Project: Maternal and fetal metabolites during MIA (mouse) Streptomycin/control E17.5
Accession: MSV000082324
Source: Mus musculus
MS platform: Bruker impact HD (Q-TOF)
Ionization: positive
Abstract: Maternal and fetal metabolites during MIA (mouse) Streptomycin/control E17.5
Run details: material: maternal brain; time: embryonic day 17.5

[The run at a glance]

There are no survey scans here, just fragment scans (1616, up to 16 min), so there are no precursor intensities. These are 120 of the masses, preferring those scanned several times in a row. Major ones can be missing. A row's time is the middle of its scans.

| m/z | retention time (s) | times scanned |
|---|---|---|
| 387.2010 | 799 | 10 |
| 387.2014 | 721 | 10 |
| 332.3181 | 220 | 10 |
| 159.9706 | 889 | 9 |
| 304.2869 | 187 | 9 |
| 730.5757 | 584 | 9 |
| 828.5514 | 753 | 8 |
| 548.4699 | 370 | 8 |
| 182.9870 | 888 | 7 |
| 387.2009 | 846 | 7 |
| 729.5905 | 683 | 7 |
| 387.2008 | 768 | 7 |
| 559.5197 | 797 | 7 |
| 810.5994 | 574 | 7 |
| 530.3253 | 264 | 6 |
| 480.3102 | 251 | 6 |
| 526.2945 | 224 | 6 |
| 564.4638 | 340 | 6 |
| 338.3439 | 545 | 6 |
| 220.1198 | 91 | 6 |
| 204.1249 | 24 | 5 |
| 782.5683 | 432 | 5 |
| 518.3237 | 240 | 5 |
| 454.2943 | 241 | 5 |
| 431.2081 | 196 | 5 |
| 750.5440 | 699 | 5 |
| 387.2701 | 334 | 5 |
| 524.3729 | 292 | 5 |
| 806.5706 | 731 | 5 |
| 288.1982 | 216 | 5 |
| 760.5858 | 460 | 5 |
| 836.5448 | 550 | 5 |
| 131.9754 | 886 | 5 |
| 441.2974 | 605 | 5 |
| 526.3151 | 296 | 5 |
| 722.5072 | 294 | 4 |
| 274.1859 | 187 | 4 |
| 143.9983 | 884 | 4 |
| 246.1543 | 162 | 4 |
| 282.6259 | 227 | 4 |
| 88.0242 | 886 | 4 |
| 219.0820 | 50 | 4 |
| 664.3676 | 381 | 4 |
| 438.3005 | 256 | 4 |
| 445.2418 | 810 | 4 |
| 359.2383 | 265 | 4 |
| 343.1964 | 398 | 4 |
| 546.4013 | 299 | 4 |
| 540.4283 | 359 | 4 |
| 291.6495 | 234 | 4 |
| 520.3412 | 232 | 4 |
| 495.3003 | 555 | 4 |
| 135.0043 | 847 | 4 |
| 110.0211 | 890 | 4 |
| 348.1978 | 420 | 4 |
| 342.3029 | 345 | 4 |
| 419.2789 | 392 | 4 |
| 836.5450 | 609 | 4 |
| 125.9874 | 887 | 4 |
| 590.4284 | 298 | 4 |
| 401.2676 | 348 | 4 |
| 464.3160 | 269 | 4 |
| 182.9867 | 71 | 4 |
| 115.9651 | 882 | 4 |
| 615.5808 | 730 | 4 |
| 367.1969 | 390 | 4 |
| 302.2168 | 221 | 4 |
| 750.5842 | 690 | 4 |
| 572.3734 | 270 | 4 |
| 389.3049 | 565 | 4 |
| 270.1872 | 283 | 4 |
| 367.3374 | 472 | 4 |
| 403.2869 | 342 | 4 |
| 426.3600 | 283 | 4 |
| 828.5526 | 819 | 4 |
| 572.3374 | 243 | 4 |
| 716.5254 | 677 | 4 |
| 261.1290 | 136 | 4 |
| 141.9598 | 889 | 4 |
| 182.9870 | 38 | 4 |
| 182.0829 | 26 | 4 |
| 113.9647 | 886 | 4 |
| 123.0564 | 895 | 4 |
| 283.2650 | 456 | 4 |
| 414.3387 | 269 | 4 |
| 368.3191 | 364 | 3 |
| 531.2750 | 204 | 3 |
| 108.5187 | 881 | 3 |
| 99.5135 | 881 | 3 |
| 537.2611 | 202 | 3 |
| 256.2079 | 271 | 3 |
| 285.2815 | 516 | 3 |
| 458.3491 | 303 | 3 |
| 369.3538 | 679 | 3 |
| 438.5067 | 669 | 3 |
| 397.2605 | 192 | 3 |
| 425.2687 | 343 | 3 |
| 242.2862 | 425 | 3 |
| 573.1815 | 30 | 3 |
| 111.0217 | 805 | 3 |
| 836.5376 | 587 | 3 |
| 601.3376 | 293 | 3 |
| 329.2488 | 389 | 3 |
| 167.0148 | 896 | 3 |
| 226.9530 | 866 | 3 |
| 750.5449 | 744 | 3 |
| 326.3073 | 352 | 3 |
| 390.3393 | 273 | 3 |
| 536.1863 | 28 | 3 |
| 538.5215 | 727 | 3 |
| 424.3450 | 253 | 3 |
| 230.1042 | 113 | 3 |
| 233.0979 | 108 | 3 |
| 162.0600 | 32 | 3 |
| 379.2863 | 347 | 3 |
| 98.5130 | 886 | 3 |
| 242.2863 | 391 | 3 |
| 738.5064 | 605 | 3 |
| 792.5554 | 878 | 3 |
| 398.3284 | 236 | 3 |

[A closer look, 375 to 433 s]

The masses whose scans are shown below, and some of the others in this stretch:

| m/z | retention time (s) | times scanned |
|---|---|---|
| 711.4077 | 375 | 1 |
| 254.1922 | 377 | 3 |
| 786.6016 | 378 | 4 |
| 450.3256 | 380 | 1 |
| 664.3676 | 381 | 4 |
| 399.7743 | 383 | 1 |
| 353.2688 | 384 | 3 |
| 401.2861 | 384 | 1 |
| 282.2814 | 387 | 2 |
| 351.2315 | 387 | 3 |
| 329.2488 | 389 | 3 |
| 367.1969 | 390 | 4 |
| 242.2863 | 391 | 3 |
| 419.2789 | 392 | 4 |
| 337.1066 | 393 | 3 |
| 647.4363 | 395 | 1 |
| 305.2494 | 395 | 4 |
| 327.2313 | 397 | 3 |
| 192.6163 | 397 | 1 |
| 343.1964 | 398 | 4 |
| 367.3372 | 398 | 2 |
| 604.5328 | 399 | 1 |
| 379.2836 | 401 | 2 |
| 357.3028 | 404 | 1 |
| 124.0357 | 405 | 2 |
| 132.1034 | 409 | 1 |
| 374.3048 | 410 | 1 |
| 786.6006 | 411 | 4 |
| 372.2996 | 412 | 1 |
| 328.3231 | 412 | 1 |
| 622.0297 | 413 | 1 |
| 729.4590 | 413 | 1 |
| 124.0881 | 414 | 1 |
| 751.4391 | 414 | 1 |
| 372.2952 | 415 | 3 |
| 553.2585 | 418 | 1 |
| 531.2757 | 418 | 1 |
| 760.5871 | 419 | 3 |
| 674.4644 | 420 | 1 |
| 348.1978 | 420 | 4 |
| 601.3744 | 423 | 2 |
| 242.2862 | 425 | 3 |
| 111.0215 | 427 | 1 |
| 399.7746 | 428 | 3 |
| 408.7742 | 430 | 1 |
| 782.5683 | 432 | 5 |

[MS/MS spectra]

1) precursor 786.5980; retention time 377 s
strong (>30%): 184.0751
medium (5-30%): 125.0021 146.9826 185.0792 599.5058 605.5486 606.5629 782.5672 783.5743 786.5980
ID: Ion formula probably C44H85NO8P+. Confidence 0.88. Class: Glycerophospholipids.
Peak formulas, by exact mass:
- 786.5980 precursor
- 184.0751 C5H15NO4P+
- 125.0021 C2H6O4P+

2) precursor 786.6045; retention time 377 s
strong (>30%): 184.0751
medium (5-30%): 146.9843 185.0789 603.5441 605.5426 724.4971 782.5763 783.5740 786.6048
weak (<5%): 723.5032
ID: The ion is C44H85NO8P+. Confidence 1.00.
Peak formulas, by exact mass:
- 786.6048 precursor
- 184.0751 C5H15NO4P+
- 146.9843 C4H4O4P+

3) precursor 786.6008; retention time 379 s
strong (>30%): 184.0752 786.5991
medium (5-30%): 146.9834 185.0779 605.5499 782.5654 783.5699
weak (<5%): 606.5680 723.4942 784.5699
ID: Ion formula probably C44H85NO8P+. Confidence 0.88.
Peak formulas, by exact mass:
- 786.5991 precursor
- 184.0752 C5H15NO4P+

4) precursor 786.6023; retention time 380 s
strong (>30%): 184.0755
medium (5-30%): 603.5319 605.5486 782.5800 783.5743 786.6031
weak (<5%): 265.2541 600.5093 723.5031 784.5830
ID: The ion is C44H85NO8P+. Confidence 0.99.
Peak formulas, by exact mass:
- 786.6031 precursor
- 184.0755 C5H15NO4P+

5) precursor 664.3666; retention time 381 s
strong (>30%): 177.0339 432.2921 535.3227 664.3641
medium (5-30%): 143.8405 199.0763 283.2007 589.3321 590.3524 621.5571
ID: Neutral losses: C5H7NO3 to 535.3227.

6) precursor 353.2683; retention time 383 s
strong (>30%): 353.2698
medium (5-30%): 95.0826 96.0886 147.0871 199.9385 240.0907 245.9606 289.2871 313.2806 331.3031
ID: Ion formula probably C19H38NaO4+. This ion alone may not settle the call.

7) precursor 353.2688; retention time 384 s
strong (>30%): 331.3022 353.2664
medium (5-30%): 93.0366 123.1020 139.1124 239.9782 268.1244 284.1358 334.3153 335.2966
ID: Ion formula probably C19H38NaO4+. This ion alone may not settle the call. Some main peaks are unassigned, so the spectrum may be mixed.

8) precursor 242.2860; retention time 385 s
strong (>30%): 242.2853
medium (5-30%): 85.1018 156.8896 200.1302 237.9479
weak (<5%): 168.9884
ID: Ion formula probably C16H36N+.

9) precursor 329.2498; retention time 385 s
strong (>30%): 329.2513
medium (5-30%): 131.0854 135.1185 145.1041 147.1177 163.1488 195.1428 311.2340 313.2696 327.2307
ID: Ion formula probably C22H33O2+.

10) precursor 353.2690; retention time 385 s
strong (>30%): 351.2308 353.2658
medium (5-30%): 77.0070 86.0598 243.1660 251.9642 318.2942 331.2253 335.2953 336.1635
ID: Ion formula probably C19H38NaO4+. This ion alone may not settle the call. Some main peaks are unassigned, so the spectrum may be mixed.

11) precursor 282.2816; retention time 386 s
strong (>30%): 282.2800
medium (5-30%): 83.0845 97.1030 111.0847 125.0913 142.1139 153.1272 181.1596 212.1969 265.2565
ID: The ion is C18H36NO+. This scan alone may not settle the call.

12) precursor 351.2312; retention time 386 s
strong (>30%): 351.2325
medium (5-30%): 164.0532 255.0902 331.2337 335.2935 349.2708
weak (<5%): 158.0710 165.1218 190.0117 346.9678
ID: Ion formula probably C22H32NaO2+. This ion alone may not settle the call.

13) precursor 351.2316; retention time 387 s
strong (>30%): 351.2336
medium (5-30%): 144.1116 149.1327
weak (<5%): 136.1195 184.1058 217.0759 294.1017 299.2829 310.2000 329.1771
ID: The ion is C22H32NaO2+. This ion alone may not settle the call.

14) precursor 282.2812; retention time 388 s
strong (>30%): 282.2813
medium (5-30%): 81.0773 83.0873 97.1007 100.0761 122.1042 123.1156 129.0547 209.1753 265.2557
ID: Ion formula probably C18H36NO+.

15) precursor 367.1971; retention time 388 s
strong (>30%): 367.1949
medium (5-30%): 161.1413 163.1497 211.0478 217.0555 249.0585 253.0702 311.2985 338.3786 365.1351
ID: Fragments with one fitting formula: 163.1497 C12H19+, 161.1413 C6H17N4O+.

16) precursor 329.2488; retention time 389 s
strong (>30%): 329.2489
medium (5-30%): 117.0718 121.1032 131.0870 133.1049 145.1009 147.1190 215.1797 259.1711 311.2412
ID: Ion formula probably C22H33O2+. Confidence 0.82.
Peak formulas, by exact mass:
- 329.2489 precursor
- 311.2412 C22H31O+
- 259.1711 C17H23O2+
- 215.1797 C16H23+
- 147.1190 C11H15+
- 131.0870 C10H11+
- 121.1032 C9H13+
- 117.0718 C9H9+

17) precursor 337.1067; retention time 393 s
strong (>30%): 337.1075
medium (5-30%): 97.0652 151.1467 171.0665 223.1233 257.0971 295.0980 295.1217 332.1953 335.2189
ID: Neutral losses: C2H2O to 295.0980.

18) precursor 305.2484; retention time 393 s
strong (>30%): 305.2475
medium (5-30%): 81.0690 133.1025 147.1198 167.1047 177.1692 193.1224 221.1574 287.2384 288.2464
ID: The ion is C20H33O2+.

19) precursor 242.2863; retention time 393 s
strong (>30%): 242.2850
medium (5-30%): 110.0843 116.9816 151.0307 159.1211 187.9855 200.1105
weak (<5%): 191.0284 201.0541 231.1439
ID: Ion formula probably C16H36N+. This scan alone may not settle the call.

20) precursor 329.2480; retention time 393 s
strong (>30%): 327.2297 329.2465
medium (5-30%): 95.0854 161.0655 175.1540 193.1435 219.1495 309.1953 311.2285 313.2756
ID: Not annotated.

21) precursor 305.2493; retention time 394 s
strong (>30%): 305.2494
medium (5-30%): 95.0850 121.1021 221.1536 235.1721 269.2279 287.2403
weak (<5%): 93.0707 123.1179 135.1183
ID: The ion is C20H33O2+. Confidence 1.00.
Peak formulas, by exact mass:
- 305.2494 precursor
- 287.2403 C20H31O+
- 269.2279 C20H29+
- 235.1721 C15H23O2+
- 221.1536 C14H21O2+
- 135.1183 C10H15+
- 123.1179 C9H15+
- 121.1021 C9H13+
- 95.0850 C7H11+
- 93.0707 C7H9+

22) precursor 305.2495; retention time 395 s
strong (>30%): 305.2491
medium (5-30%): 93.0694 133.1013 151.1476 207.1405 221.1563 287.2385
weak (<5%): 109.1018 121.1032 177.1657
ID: The ion is C20H33O2+. Confidence 1.00.
Peak formulas, by exact mass:
- 305.2491 precursor
- 287.2385 C20H31O+
- 221.1563 C14H21O2+
- 207.1405 C13H19O2+
- 177.1657 C13H21+
- 133.1013 C10H13+
- 121.1032 C9H13+
- 109.1018 C8H13+
- 93.0694 C7H9+

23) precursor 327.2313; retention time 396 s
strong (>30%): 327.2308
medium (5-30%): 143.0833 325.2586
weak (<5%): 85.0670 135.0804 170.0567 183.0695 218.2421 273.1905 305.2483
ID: The ion is C20H32NaO2+. This ion alone may not settle the call.

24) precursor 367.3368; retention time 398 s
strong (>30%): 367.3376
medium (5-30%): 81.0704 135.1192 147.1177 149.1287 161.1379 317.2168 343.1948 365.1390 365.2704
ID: Ion formula probably C27H43+.

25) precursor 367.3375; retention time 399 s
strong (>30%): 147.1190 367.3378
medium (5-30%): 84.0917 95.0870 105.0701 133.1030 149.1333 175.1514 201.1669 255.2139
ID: Ion formula probably C27H43+.

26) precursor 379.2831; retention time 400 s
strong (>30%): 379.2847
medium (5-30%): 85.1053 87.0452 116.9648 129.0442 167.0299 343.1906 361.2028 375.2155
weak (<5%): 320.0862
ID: Ion formula probably C21H40NaO4+. This ion alone may not settle the call.

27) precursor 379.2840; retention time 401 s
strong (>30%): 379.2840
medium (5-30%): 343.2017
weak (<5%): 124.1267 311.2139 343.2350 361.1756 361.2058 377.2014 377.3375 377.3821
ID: The ion is C21H40NaO4+. This ion alone may not settle the call.

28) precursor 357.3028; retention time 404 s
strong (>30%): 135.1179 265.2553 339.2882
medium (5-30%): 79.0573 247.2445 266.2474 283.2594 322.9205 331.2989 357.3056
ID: Tentatively the lipid MG 18:1 (C21H40O4, [M+H]+). Confidence 0.58.
Peak formulas, by exact mass:
- 357.3056 precursor
- 265.2553 C18H33O+
- 247.2445 C18H31+
- 135.1179 C10H15+

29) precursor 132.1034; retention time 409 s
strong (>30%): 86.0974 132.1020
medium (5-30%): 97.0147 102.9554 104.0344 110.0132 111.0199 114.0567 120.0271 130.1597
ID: The ion is C6H14NO2+. This scan alone may not settle the call.

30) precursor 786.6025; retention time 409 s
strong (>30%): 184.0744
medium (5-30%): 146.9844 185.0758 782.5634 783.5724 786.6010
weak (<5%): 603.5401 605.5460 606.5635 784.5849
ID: The ion is C44H85NO8P+. Confidence 0.98. Class: Glycerophospholipids.
Peak formulas, by exact mass:
- 786.6010 precursor
- 184.0744 C5H15NO4P+
- 146.9844 C4H4O4P+

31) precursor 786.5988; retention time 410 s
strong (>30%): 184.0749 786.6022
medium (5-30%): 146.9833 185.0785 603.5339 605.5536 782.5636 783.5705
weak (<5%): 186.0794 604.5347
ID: The ion is C44H85NO8P+. Confidence 0.98.
Peak formulas, by exact mass:
- 786.6022 precursor
- 605.5536 C39H73O4+
- 184.0749 C5H15NO4P+

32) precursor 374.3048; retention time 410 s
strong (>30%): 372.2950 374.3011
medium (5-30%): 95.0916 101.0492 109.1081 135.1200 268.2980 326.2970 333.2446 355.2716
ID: Candidate ion formulas, none certain: C24H40NO2+, score 0.20.

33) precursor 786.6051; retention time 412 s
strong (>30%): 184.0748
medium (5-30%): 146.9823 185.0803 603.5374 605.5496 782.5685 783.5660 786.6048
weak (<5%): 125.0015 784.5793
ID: The ion is C44H85NO8P+. Confidence 0.96. Class: Glycerophospholipids. This scan alone may not settle the call.
Peak formulas, by exact mass:
- 786.6048 precursor
- 603.5374 C39H71O4+
- 184.0748 C5H15NO4P+
- 125.0015 C2H6O4P+

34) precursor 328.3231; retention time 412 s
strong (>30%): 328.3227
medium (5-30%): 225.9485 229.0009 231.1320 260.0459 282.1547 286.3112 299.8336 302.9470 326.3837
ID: Ion formula probably C20H42NO2+.

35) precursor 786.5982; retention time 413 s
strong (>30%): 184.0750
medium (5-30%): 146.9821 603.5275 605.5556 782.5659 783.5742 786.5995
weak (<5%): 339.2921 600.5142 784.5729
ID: Ion formula probably C44H85NO8P+. Confidence 0.74. Class: Glycerophospholipids.
Peak formulas, by exact mass:
- 786.5995 precursor
- 605.5556 C39H73O4+
- 184.0750 C5H15NO4P+

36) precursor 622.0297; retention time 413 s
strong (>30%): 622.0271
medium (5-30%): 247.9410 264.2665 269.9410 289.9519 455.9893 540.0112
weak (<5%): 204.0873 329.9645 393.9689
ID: Unassigned.

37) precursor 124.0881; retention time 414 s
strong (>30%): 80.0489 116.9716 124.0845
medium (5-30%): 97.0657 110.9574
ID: The ion is C6H10N3+. This scan alone may not settle the call.

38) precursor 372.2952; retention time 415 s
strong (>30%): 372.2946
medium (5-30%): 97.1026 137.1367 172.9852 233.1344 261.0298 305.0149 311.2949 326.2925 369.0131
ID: Ion formula probably C21H42NO2S+. This spectrum alone may not be enough to confirm it.

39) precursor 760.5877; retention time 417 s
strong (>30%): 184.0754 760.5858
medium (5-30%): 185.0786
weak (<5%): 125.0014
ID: Ion C42H83NO8P+, likely [M+H]+ of C42H82NO8P; structure open. Confidence 0.96.
Peak formulas, by exact mass:
- 184.0754 C5H15NO4P+
- 125.0014 C2H6O4P+

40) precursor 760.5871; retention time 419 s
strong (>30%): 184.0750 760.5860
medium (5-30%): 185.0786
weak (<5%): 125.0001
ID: Ion C42H83NO8P+, likely [M+H]+ of C42H82NO8P; structure open. Confidence 0.94.
Peak formulas, by exact mass:
- 760.5860 precursor
- 184.0750 C5H15NO4P+

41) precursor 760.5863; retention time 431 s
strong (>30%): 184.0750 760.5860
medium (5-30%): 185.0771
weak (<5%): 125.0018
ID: Ion C42H83NO8P+, likely [M+H]+ of C42H82NO8P; structure open. Confidence 0.94.
Peak formulas, by exact mass:
- 760.5860 precursor
- 184.0750 C5H15NO4P+

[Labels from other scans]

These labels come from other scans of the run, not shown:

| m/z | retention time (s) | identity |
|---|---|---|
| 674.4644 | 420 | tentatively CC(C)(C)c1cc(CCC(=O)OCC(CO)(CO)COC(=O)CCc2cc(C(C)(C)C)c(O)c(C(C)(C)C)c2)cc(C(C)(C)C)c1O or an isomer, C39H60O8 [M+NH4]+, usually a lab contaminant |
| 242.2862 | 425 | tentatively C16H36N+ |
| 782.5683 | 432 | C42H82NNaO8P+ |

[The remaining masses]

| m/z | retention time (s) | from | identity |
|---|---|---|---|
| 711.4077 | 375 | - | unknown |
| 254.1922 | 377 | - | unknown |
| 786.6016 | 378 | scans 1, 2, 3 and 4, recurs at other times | tentatively C44H85NO8P+ (perhaps background, or a peak's tail) |
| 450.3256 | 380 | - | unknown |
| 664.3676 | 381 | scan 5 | unknown |
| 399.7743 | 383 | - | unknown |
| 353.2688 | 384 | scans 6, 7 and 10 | tentatively C19H38NaO4+ |
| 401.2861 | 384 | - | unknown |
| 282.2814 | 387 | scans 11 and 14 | probably C18H36NO+ |
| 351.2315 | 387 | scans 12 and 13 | tentatively C22H32NaO2+ |
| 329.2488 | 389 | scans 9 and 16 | tentatively C22H33O2+ |
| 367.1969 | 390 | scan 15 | unknown |
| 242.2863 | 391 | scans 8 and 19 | tentatively C16H36N+ |
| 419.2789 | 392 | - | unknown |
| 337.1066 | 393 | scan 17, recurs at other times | unknown (perhaps background, or a peak's tail) |
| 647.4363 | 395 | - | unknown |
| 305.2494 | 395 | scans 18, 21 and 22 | probably C20H33O2+ |
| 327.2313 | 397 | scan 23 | probably C20H32NaO2+ |
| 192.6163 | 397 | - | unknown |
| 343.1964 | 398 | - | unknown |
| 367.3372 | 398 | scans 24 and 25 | tentatively C27H43+ |
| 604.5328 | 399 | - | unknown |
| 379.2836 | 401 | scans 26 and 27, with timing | probably [M+Na]+ of the molecule that gives 357.3028 (tentatively MG 18:1) |
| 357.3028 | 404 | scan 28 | tentatively MG 18:1, C21H40O4 [M+H]+ |
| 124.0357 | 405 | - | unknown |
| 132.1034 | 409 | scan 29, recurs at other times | probably C6H14NO2+ (perhaps background, or a peak's tail) |
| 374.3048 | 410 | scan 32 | unknown |
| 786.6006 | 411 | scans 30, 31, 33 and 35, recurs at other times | C44H85NO8P+ (perhaps background, or a peak's tail) |
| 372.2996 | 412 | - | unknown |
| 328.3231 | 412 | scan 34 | tentatively C20H42NO2+ |
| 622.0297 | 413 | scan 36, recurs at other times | unknown (perhaps background, or a peak's tail) |
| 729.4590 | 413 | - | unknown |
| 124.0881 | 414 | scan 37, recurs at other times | probably C6H10N3+ (perhaps background, or a peak's tail) |
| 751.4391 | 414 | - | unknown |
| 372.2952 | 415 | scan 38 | tentatively C21H42NO2S+ |
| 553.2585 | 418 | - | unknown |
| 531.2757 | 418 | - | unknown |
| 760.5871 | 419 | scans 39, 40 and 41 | probably C42H82NO8P [M+H]+ |
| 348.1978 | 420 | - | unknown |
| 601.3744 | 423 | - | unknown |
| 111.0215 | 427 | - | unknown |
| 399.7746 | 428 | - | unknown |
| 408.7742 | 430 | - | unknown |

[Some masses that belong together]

- At 404 s, 2 masses probably come from one molecule, tentatively MG 18:1 (C21H40O4): 357.3028 [M+H]+ and 379.2836 [M+Na]+.